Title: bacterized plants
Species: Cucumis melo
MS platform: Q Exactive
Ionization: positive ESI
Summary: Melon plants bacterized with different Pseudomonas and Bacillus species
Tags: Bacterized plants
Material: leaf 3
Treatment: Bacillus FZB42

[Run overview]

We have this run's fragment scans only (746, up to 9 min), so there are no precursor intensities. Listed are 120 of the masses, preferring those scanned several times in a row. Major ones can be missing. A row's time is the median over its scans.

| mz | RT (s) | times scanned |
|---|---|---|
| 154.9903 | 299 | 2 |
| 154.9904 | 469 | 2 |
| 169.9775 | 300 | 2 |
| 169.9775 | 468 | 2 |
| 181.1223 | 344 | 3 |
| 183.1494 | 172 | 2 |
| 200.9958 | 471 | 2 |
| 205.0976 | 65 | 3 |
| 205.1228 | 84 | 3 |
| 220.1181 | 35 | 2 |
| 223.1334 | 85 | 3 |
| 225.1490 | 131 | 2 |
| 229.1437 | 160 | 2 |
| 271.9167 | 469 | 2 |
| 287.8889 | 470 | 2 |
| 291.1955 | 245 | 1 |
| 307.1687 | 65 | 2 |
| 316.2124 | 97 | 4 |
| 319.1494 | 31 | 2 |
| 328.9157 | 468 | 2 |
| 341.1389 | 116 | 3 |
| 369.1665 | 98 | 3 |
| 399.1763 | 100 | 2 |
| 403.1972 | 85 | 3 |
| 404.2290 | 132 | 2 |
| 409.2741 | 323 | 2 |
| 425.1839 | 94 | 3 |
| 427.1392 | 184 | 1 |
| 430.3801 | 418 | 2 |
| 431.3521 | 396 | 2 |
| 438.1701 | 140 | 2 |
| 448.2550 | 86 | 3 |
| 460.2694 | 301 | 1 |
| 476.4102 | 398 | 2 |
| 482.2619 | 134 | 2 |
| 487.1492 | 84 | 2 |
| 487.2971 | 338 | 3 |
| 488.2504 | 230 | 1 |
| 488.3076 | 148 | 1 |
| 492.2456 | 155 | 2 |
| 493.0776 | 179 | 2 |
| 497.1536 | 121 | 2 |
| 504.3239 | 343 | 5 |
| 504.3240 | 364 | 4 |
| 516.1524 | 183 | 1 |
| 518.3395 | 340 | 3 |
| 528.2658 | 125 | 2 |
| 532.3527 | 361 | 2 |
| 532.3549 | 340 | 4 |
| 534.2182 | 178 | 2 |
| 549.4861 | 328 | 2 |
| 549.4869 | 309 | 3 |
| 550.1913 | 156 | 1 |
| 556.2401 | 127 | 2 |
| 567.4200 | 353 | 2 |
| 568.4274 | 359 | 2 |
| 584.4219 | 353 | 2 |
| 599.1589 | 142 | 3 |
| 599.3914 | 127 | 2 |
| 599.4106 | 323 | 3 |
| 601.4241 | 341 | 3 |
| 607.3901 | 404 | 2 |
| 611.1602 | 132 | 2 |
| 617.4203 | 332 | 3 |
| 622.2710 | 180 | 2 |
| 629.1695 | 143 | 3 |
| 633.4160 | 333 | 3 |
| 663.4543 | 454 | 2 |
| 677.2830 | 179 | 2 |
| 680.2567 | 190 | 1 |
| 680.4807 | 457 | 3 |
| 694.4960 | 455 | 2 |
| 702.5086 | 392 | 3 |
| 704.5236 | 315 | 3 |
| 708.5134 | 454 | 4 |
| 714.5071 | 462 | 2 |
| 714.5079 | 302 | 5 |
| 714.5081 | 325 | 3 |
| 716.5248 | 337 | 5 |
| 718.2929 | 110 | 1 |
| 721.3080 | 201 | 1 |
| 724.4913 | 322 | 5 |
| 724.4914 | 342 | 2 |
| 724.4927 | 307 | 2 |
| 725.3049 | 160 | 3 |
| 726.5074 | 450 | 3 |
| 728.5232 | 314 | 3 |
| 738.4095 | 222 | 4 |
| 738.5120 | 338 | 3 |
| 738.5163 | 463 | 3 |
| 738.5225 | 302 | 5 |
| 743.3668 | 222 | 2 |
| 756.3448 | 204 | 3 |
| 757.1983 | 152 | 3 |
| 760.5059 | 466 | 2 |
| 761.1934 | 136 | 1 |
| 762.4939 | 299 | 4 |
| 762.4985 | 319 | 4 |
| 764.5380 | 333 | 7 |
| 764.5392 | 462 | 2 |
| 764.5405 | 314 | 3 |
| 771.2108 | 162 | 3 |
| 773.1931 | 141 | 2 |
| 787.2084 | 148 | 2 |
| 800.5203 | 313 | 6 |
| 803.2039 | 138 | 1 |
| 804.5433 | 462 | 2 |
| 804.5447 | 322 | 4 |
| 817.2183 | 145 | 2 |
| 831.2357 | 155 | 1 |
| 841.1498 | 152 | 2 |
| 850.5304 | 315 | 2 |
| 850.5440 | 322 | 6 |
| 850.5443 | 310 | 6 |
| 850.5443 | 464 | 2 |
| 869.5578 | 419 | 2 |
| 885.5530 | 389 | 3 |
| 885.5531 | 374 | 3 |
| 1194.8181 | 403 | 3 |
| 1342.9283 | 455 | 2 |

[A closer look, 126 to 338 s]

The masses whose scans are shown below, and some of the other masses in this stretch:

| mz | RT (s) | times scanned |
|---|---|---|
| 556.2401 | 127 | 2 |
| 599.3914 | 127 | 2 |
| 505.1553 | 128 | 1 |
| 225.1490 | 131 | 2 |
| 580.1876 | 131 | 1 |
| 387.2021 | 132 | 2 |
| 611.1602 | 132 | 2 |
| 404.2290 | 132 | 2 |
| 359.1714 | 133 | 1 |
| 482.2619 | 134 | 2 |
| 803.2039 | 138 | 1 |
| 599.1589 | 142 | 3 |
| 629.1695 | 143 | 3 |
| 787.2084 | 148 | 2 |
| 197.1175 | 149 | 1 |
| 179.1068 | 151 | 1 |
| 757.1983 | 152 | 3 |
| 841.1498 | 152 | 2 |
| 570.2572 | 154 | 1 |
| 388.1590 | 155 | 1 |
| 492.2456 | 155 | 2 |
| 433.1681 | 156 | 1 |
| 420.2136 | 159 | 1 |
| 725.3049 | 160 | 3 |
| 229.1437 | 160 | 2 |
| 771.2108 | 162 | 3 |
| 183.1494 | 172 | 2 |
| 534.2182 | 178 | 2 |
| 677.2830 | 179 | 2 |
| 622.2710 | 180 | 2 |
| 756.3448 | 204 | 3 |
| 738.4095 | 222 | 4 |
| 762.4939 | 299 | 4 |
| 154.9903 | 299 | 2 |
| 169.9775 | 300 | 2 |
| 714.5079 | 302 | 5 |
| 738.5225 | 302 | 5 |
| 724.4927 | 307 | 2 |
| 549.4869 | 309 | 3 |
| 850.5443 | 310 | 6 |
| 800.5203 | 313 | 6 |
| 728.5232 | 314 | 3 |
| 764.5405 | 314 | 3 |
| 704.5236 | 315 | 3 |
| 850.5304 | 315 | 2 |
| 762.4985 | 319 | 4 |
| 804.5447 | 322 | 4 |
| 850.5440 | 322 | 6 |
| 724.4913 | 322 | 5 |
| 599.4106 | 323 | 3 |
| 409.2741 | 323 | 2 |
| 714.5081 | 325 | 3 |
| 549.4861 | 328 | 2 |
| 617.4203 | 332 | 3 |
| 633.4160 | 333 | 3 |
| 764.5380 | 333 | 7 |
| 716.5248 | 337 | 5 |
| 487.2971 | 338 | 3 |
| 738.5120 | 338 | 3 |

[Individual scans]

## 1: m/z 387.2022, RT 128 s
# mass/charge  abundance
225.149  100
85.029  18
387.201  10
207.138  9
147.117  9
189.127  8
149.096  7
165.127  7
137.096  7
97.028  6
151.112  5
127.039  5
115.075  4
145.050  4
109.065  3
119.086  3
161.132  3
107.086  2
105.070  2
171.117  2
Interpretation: Level 3: related to the [M+H]+ ion of Megastigm-5-en-4-one 9-glucoside, CC1=C(CCC(C)OC2OC(CO)C(O)C(O)C2O)C(C)(C)CCC1=O, with +O -H2 (+13.9793 Da). Ion C19H31O8+, neutral C19H30O8. The link is tentative.
Peak formulas, by exact mass:
m/z 85.029 C4H5O2+
m/z 97.028 C5H5O2+
m/z 105.070 C8H9+
m/z 107.086 C8H11+
m/z 109.065 C7H9O+
m/z 119.086 C9H11+
m/z 127.039 C6H7O3+
m/z 137.096 C9H13O+
m/z 145.050 C6H9O4+
m/z 147.117 C11H15+
m/z 149.096 C10H13O+
m/z 165.127 C11H17O+
m/z 189.127 C13H17O+
m/z 207.138 C13H19O2+
m/z 225.149 C13H21O3+
m/z 387.201 C19H31O8+ (precursor)

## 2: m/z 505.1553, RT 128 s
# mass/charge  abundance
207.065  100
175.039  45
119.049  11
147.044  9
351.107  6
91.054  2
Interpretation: Composition C21H29O14+; not identified further. Likely class: Fatty Acyls.
Peak formulas, by exact mass:
m/z 119.049 C8H7O+
m/z 147.044 C9H7O2+
m/z 175.039 C10H7O3+
m/z 207.065 C11H11O4+
m/z 351.107 C17H19O8+

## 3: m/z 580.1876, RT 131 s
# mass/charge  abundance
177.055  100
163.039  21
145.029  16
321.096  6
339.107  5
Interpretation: Ion C23H34NO16+, likely [M+NH4]+ of C23H30O16; structure open. This ion alone may not settle the call.
Peak formulas, by exact mass:
m/z 145.029 C9H5O2+
m/z 163.039 C9H7O3+
m/z 177.055 C10H9O3+
m/z 321.096 C16H17O7+
m/z 339.107 C16H19O8+

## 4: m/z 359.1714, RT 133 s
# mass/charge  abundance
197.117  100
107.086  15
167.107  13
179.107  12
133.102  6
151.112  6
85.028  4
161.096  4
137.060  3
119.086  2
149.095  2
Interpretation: Ion C17H27O8+, likely [M+H]+ of C17H26O8; structure open.
Peak formulas, by exact mass:
m/z 85.028 C4H5O2+
m/z 107.086 C8H11+
m/z 133.102 C10H13+
m/z 151.112 C10H15O+
m/z 167.107 C10H15O2+
m/z 179.107 C11H15O2+
m/z 197.117 C11H17O3+

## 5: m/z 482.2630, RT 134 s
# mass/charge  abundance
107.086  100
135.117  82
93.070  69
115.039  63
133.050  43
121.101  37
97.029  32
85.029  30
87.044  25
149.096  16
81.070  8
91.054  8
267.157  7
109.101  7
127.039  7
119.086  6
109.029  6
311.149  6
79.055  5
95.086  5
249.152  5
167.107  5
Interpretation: By mass alone: 149.096 C10H13O+, 135.117 C10H15+, 133.050 C5H9O4+, 127.039 C6H7O3+, 121.101 C9H13+, 119.086 C9H11+, 115.039 C5H7O3+, 109.101 C8H13+, 109.029 C6H5O2+, 107.086 C8H11+, 97.029 C5H5O2+, 95.086 C7H11+, 93.070 C7H9+, 91.054 C7H7+, 87.044 C4H7O2+, 85.029 C4H5O2+, 81.070 C6H9+, 79.055 C6H7+.

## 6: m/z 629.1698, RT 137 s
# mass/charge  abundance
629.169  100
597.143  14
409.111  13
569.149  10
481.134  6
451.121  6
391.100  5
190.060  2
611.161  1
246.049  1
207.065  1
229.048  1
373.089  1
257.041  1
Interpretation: Ion C25H34NaO17+, likely [M+Na]+ of C25H34O17; structure open.
Peak formulas, by exact mass:
m/z 190.060 C9H11NaO3+•
m/z 207.065 C11H11O4+
m/z 229.048 C11H10NaO4+
m/z 257.041 C12H10NaO5+
m/z 373.089 C17H18NaO8+
m/z 391.100 C17H20NaO9+
m/z 409.111 C17H22NaO10+
m/z 451.121 C19H24NaO11+
m/z 481.134 C22H25O12+
m/z 597.143 C24H30NaO16+ (CH4O lost)
m/z 611.161 C25H32NaO16+ (H2O lost)
m/z 629.169 C25H34NaO17+ (precursor)

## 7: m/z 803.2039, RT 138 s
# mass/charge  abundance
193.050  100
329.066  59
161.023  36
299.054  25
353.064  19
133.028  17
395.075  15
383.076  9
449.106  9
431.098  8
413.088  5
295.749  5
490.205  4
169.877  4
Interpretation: Ion C37H39O20+, likely [M+H]+ of C37H38O20; structure open. Likely class: Flavonoids.
Peak formulas, by exact mass:
m/z 133.028 C8H5O2+
m/z 161.023 C9H5O3+
m/z 193.050 C10H9O4+
m/z 299.054 C16H11O6+
m/z 329.066 C17H13O7+
m/z 353.064 C19H13O7+
m/z 383.076 C20H15O8+
m/z 395.075 C21H15O8+
m/z 413.088 C21H17O9+
m/z 431.098 C21H19O10+
m/z 449.106 C21H21O11+

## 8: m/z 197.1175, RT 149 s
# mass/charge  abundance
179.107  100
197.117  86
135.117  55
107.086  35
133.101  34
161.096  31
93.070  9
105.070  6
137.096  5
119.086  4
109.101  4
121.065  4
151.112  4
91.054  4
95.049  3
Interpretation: Level 2: Loliolide | C11H16O3 | [M+H]+ | C1=C2C(C)(C)CC(O)CC2(C)OC1=O. Compound class: Organoheterocyclic compounds / Benzofurans.
Peak formulas, by exact mass:
m/z 91.054 C7H7+
m/z 93.070 C7H9+
m/z 95.049 C6H7O+
m/z 105.070 C8H9+ (C3H8O3 lost)
m/z 107.086 C8H11+ (C3H6O3 lost)
m/z 109.101 C8H13+ (C3H4O3 lost)
m/z 119.086 C9H11+ (C2H6O3 lost)
m/z 121.065 C8H9O+ (C3H8O2 lost)
m/z 133.101 C10H13+ (CH2O2 + H2O lost)
m/z 135.117 C10H15+ (CH2O3 lost)
m/z 137.096 C9H13O+ (C2H4O2 lost)
m/z 151.112 C10H15O+ (CH2O2 lost)
m/z 161.096 C11H13O+ (2 H2O lost)
m/z 179.107 C11H15O2+ (H2O lost)
m/z 197.117 C11H17O3+ (precursor)

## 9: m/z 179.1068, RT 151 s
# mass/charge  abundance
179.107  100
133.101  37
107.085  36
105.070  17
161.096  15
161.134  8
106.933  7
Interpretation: Elutes with scan 8, and the two masses fit one molecule, C11H16O3, as [M+H]+ there and [M+H-H2O]+ here. The ion is then C11H15O2+.
Peak formulas, by exact mass:
m/z 105.070 C8H9+ (C3H6O2 lost)
m/z 107.085 C8H11+ (C3H4O2 lost)
m/z 133.101 C10H13+ (CH2O2 lost)
m/z 161.096 C11H13O+ (H2O lost)
m/z 179.107 C11H15O2+ (precursor)

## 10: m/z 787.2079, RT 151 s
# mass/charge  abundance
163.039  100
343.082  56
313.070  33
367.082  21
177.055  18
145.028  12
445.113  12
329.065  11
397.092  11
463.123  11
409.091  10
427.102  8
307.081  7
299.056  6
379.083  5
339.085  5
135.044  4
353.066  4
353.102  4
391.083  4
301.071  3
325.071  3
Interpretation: Ion C37H39O19+, likely [M+H]+ of C37H38O19; structure open. Likely class: Flavonoids.
Ranked candidates for C37H38O19 [M+H]+:
0.09 COc1cc(-c2cc(=O)c3c(O)c(C4OC(CO)C(O)C(O)C4OC4OC(COC(=O)C=Cc5ccc(O)c(O)c5)C(O)C(O)C4O)c(O)cc3o2)ccc1O (in silico)
0.06 COc1cc2oc(-c3ccc(O)c(O)c3)cc(=O)c2c(O)c1C1OC(CO)C(O)C(O)C1OC1OC(COC(=O)C=Cc2ccc(O)c(O)c2)C(O)C(O)C1O (in silico)
0.85 other
Peak formulas, by exact mass:
m/z 135.044 C8H7O2+
m/z 145.028 C9H5O2+
m/z 163.039 C9H7O3+
m/z 177.055 C10H9O3+
m/z 299.056 C16H11O6+
m/z 307.081 C15H15O7+
m/z 313.070 C17H13O6+
m/z 329.065 C17H13O7+
m/z 339.085 C19H15O6+
m/z 343.082 C18H15O7+
m/z 353.066 C19H13O7+
m/z 353.102 C20H17O6+
m/z 367.082 C20H15O7+
m/z 379.083 C21H15O7+
m/z 397.092 C21H17O8+
m/z 409.091 C22H17O8+
m/z 427.102 C22H19O9+
m/z 445.113 C22H21O10+
m/z 463.123 C22H23O11+

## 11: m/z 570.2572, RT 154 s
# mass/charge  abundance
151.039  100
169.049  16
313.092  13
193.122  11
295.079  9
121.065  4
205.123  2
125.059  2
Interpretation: Ion C27H40NO12+, likely [M+NH4]+ of C27H36O12; structure open.
Ranked candidates for C27H36O12 [M+NH4]+:
0.20 COc1cc(C(=O)OCC2OC(OC(C)C=CC3(O)C4(C)COC3(C)CC(=O)C4)C(O)C(O)C2O)ccc1O (in silico)
0.80 other
Peak formulas, by exact mass:
m/z 121.065 C8H9O+
m/z 151.039 C8H7O3+
m/z 169.049 C8H9O4+
m/z 193.122 C12H17O2+
m/z 313.092 C14H17O8+

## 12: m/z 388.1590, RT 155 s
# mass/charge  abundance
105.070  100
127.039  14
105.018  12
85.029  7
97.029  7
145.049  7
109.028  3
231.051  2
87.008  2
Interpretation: Ion C17H26NO9+, likely [M+NH4]+ of C17H22O9; structure open.
Ranked candidates for C17H22O9 [M+NH4]+:
0.19 CC(OC1OC(COC(=O)CC(=O)O)C(O)C(O)C1O)c1ccccc1 (in silico)
0.03 O=C(O)CC(=O)OCC1OC(OCCc2ccccc2)C(O)C(O)C1O (in silico)
0.78 other
Peak formulas, by exact mass:
m/z 85.029 C4H5O2+
m/z 97.029 C5H5O2+
m/z 105.018 C3H5O4+
m/z 105.070 C8H9+
m/z 127.039 C6H7O3+
m/z 145.049 C6H9O4+

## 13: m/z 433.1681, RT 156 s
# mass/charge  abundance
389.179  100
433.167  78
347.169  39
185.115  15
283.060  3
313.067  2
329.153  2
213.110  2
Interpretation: Ion C17H30NaO11+, likely [M+Na]+ of C17H30O11; structure open.
Peak formulas, by exact mass:
m/z 185.115 C8H18NaO3+
m/z 347.169 C14H28NaO8+ (C3H2O3 lost)
m/z 389.179 C16H30NaO9+ (CO2 lost)
m/z 433.167 C17H30NaO11+ (precursor)

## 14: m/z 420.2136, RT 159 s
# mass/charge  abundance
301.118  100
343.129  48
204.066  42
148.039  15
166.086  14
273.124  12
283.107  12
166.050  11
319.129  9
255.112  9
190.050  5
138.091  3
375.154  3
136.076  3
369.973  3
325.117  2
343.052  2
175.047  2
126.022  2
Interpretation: Composition C21H30N3O6+; not identified further.
Peak formulas, by exact mass:
m/z 148.039 C8H6NO2+
m/z 166.050 C8H8NO3+
m/z 166.086 C9H12NO2+
m/z 190.050 C10H8NO3+
m/z 204.066 C11H10NO3+
m/z 255.112 C15H15N2O2+
m/z 273.124 C15H17N2O3+
m/z 301.118 C16H17N2O4+
m/z 319.129 C16H19N2O5+
m/z 343.129 C18H19N2O5+

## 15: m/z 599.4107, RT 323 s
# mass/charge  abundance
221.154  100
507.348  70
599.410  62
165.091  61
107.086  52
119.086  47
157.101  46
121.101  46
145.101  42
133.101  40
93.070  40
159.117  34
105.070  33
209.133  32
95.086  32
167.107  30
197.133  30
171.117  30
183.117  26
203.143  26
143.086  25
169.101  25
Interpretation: Composition C40H55O4+; not identified further.
Peak formulas, by exact mass:
m/z 93.070 C7H9+
m/z 95.086 C7H11+
m/z 105.070 C8H9+
m/z 107.086 C8H11+
m/z 119.086 C9H11+
m/z 121.101 C9H13+
m/z 133.101 C10H13+
m/z 143.086 C11H11+
m/z 145.101 C11H13+
m/z 157.101 C12H13+
m/z 159.117 C12H15+
m/z 165.091 C10H13O2+
m/z 167.107 C10H15O2+
m/z 169.101 C13H13+
m/z 171.117 C13H15+
m/z 183.117 C14H15+
m/z 197.133 C15H17+
m/z 203.143 C14H19O+
m/z 209.133 C16H17+
m/z 221.154 C14H21O2+
m/z 507.348 C33H47O4+ (C7H8 lost)
m/z 599.410 C40H55O4+ (precursor)

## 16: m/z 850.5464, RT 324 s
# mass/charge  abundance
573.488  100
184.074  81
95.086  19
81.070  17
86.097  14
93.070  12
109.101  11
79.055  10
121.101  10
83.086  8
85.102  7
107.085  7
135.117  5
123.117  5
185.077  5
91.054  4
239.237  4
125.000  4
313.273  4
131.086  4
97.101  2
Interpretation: Composition C43H81NO13P+; not identified further. Likely class: Glycerophospholipids.
Peak formulas, by exact mass:
m/z 79.055 C6H7+
m/z 81.070 C6H9+
m/z 83.086 C6H11+
m/z 85.102 C6H13+
m/z 91.054 C7H7+
m/z 93.070 C7H9+
m/z 95.086 C7H11+
m/z 107.085 C8H11+
m/z 109.101 C8H13+
m/z 121.101 C9H13+
m/z 123.117 C9H15+
m/z 135.117 C10H15+
m/z 184.074 C5H15NO4P+
m/z 573.488 C37H65O4+

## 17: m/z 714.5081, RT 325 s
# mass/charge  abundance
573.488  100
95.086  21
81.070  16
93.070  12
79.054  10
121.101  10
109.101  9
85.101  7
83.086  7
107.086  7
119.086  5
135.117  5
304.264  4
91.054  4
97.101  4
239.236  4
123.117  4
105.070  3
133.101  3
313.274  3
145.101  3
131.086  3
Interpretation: PE 34:3, C39H72NO8P, [M+H]+; phosphatidylethanolamine by its class-specific fragments. Sum composition; the individual chains are not resolved.
Peak formulas, by exact mass:
m/z 79.054 C6H7+
m/z 81.070 C6H9+
m/z 83.086 C6H11+
m/z 85.101 C6H13+
m/z 91.054 C7H7+
m/z 93.070 C7H9+
m/z 95.086 C7H11+
m/z 107.086 C8H11+
m/z 109.101 C8H13+
m/z 119.086 C9H11+
m/z 121.101 C9H13+
m/z 135.117 C10H15+
m/z 304.264 C20H34NO+
m/z 573.488 C37H65O4+

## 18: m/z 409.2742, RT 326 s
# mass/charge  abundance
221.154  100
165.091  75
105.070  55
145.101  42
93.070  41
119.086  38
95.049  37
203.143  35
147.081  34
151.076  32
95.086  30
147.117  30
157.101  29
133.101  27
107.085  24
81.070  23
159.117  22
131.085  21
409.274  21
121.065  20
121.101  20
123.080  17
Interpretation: Ion C27H37O3+, likely [M+H]+ of C27H36O3; structure open.
Ranked candidates for C27H36O3 [M+H]+:
0.23 Apo-10'-violaxanthal, CC(C=CC=O)=CC=CC=C(C)C=CC=C(C)C=CC12OC1(C)CC(O)CC2(C)C
0.05 CC(C=CC=O)=CC=CC=C(C)C=CC=C(C)C1C=C2C(C)(C)CC(O)CC2(C)O1 (in silico)
0.03 CC(=O)CCCC(C)(C)C(=O)C=CC(C)=CC=CC(C)=CC=CC=C(C)C=CC=O
0.69 other
Peak formulas, by exact mass:
m/z 81.070 C6H9+
m/z 93.070 C7H9+
m/z 95.049 C6H7O+
m/z 95.086 C7H11+
m/z 105.070 C8H9+
m/z 107.085 C8H11+
m/z 119.086 C9H11+
m/z 121.065 C8H9O+
m/z 121.101 C9H13+
m/z 123.080 C8H11O+
m/z 131.085 C10H11+
m/z 133.101 C10H13+
m/z 145.101 C11H13+
m/z 147.081 C10H11O+
m/z 147.117 C11H15+
m/z 151.076 C9H11O2+
m/z 157.101 C12H13+
m/z 159.117 C12H15+
m/z 165.091 C10H13O2+
m/z 203.143 C14H19O+
m/z 221.154 C14H21O2+
m/z 409.274 C27H37O3+ (precursor)

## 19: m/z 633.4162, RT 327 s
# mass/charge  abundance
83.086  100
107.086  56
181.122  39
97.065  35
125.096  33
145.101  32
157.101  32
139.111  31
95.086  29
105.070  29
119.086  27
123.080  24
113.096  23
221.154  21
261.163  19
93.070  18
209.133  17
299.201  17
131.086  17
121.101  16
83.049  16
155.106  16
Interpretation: Composition C40H57O6+; not identified further.
Peak formulas, by exact mass:
m/z 83.049 C5H7O+
m/z 83.086 C6H11+
m/z 93.070 C7H9+
m/z 95.086 C7H11+
m/z 97.065 C6H9O+
m/z 105.070 C8H9+
m/z 107.086 C8H11+
m/z 113.096 C7H13O+
m/z 119.086 C9H11+
m/z 121.101 C9H13+
m/z 123.080 C8H11O+
m/z 125.096 C8H13O+
m/z 131.086 C10H11+
m/z 139.111 C9H15O+
m/z 145.101 C11H13+
m/z 155.106 C9H15O2+
m/z 157.101 C12H13+
m/z 181.122 C11H17O2+
m/z 209.133 C16H17+
m/z 221.154 C14H21O2+
m/z 261.163 C20H21+
m/z 299.201 C20H27O2+

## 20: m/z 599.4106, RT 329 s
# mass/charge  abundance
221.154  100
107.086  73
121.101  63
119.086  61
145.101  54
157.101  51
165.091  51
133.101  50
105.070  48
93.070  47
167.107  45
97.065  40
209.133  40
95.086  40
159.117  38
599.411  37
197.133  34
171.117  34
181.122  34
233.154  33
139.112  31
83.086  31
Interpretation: Composition C40H55O4+; not identified further. Likely class: Prenol lipids.
Peak formulas, by exact mass:
m/z 83.086 C6H11+
m/z 93.070 C7H9+
m/z 95.086 C7H11+
m/z 97.065 C6H9O+
m/z 105.070 C8H9+
m/z 107.086 C8H11+
m/z 119.086 C9H11+
m/z 121.101 C9H13+
m/z 133.101 C10H13+
m/z 139.112 C9H15O+
m/z 145.101 C11H13+
m/z 157.101 C12H13+
m/z 159.117 C12H15+
m/z 165.091 C10H13O2+
m/z 167.107 C10H15O2+
m/z 171.117 C13H15+
m/z 181.122 C11H17O2+
m/z 197.133 C15H17+
m/z 209.133 C16H17+
m/z 221.154 C14H21O2+
m/z 233.154 C15H21O2+
m/z 599.411 C40H55O4+ (precursor)

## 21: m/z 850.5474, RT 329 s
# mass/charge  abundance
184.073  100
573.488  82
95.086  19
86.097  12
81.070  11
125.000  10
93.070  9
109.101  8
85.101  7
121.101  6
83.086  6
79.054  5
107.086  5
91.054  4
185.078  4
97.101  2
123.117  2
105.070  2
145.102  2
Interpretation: Composition C43H81NO13P+; not identified further.
Peak formulas, by exact mass:
m/z 79.054 C6H7+
m/z 81.070 C6H9+
m/z 83.086 C6H11+
m/z 85.101 C6H13+
m/z 91.054 C7H7+
m/z 93.070 C7H9+
m/z 95.086 C7H11+
m/z 107.086 C8H11+
m/z 109.101 C8H13+
m/z 121.101 C9H13+
m/z 125.000 C2H6O4P+
m/z 184.073 C5H15NO4P+
m/z 573.488 C37H65O4+

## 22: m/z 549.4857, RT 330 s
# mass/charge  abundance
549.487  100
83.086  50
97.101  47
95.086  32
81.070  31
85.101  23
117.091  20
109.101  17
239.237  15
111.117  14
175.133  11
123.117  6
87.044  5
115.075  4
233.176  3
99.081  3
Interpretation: Composition C35H65O4+; not identified further.
Peak formulas, by exact mass:
m/z 81.070 C6H9+
m/z 83.086 C6H11+
m/z 85.101 C6H13+
m/z 87.044 C4H7O2+
m/z 95.086 C7H11+
m/z 97.101 C7H13+
m/z 99.081 C6H11O+
m/z 109.101 C8H13+
m/z 111.117 C8H15+
m/z 115.075 C6H11O2+
m/z 117.091 C6H13O2+
m/z 123.117 C9H15+
m/z 175.133 C9H19O3+
m/z 239.237 C16H31O+
m/z 549.487 C35H65O4+ (precursor)

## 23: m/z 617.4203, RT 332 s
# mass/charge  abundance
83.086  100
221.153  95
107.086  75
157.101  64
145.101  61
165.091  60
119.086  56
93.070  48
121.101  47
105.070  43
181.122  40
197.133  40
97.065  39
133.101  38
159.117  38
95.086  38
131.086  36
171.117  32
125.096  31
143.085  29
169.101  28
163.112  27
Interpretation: Ion formula probably C40H57O5+. Likely class: Prenol lipids.
Peak formulas, by exact mass:
m/z 83.086 C6H11+
m/z 93.070 C7H9+
m/z 95.086 C7H11+
m/z 97.065 C6H9O+
m/z 105.070 C8H9+
m/z 107.086 C8H11+
m/z 119.086 C9H11+
m/z 121.101 C9H13+
m/z 125.096 C8H13O+
m/z 131.086 C10H11+
m/z 133.101 C10H13+
m/z 143.085 C11H11+
m/z 145.101 C11H13+
m/z 157.101 C12H13+
m/z 159.117 C12H15+
m/z 163.112 C11H15O+
m/z 165.091 C10H13O2+
m/z 169.101 C13H13+
m/z 171.117 C13H15+
m/z 181.122 C11H17O2+
m/z 197.133 C15H17+
m/z 221.153 C14H21O2+

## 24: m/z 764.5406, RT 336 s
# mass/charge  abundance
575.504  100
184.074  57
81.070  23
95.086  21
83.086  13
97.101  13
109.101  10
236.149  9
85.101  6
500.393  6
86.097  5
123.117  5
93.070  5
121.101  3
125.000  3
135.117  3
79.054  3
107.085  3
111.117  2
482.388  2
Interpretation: Formula only (level 4): ion C40H79NO10P+; adduct uncertain.
Peak formulas, by exact mass:
m/z 81.070 C6H9+
m/z 83.086 C6H11+
m/z 85.101 C6H13+
m/z 86.097 C5H12N+
m/z 93.070 C7H9+
m/z 95.086 C7H11+
m/z 97.101 C7H13+
m/z 109.101 C8H13+
m/z 123.117 C9H15+
m/z 184.074 C5H15NO4P+
m/z 236.149 C10H22NO5+
m/z 500.393 C28H54NO6+
m/z 575.504 C37H67O4+

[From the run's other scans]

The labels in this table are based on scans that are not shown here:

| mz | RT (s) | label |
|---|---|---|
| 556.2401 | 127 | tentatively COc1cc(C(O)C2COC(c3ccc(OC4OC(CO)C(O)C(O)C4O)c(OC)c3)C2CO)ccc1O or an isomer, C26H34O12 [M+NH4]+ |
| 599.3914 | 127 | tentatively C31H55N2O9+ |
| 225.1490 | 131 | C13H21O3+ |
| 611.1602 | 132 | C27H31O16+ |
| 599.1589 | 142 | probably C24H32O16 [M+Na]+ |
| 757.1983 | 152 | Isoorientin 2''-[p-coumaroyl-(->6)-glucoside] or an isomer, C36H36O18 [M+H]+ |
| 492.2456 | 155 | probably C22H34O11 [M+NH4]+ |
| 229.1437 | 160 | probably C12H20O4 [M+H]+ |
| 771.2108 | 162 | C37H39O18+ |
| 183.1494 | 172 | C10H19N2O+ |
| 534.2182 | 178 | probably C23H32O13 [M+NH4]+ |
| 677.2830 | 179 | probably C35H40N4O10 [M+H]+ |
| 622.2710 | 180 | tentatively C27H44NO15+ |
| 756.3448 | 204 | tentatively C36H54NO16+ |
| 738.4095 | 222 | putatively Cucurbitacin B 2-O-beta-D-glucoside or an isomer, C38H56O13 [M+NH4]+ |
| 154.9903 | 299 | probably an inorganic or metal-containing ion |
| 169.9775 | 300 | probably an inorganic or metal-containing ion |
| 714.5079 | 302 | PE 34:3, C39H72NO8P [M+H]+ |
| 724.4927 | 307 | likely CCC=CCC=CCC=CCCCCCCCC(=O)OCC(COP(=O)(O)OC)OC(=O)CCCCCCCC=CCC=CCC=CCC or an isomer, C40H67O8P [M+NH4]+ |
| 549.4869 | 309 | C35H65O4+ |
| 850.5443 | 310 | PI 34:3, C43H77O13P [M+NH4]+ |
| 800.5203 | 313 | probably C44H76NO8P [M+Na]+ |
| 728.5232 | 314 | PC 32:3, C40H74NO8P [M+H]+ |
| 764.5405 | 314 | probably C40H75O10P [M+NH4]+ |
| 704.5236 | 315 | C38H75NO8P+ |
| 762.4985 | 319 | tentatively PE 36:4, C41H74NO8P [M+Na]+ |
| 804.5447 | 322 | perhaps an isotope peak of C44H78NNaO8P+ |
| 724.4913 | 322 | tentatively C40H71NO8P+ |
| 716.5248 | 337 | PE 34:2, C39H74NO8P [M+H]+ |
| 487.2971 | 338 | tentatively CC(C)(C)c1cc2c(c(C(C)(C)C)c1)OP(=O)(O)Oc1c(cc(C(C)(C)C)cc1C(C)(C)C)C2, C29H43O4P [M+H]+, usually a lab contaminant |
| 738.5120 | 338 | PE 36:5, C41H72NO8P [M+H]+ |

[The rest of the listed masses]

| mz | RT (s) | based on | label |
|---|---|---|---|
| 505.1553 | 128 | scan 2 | C21H29O14+ |
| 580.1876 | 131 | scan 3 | probably C23H30O16 [M+NH4]+ |
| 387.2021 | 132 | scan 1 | probably C19H30O8 [M+H]+ |
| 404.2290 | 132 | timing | probably [M+NH4]+ of the molecule that gives 387.2021 (C19H30O8) |
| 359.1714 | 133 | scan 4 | probably C17H26O8 [M+H]+ |
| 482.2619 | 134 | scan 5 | unlabelled |
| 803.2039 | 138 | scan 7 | probably C37H38O20 [M+H]+ |
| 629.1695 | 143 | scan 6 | probably C25H34O17 [M+Na]+ |
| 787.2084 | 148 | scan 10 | probably C37H38O19 [M+H]+ |
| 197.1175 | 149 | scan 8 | putatively Loliolide, C11H16O3 [M+H]+ |
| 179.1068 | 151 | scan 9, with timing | probably [M+H-H2O]+ of the molecule that gives 197.1175 (putatively Loliolide) |
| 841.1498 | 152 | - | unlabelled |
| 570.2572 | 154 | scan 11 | probably C27H36O12 [M+NH4]+ |
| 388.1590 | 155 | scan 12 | probably C17H22O9 [M+NH4]+ |
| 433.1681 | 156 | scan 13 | probably C17H30O11 [M+Na]+ |
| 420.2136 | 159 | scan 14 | C21H30N3O6+ |
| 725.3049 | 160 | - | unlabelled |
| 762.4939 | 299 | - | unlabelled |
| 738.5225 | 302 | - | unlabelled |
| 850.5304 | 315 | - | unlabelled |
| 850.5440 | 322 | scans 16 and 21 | C43H81NO13P+ |
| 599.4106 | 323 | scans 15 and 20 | C40H55O4+ |
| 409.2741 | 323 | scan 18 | probably C27H36O3 [M+H]+ |
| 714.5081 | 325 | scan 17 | PE 34:3, C39H72NO8P [M+H]+ |
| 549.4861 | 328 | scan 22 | C35H65O4+ |
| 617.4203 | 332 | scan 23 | tentatively C40H57O5+ |
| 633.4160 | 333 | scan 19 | C40H57O6+ |
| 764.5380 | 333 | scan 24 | C40H79NO10P+ |

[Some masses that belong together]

- At 132 s, 2 masses probably come from one molecule, C19H30O8: 387.2021 [M+H]+ and 404.2290 [M+NH4]+.
- At 149 s, 2 masses probably come from one molecule, putatively Loliolide (C11H16O3): 197.1175 [M+H]+ and 179.1068 [M+H-H2O]+.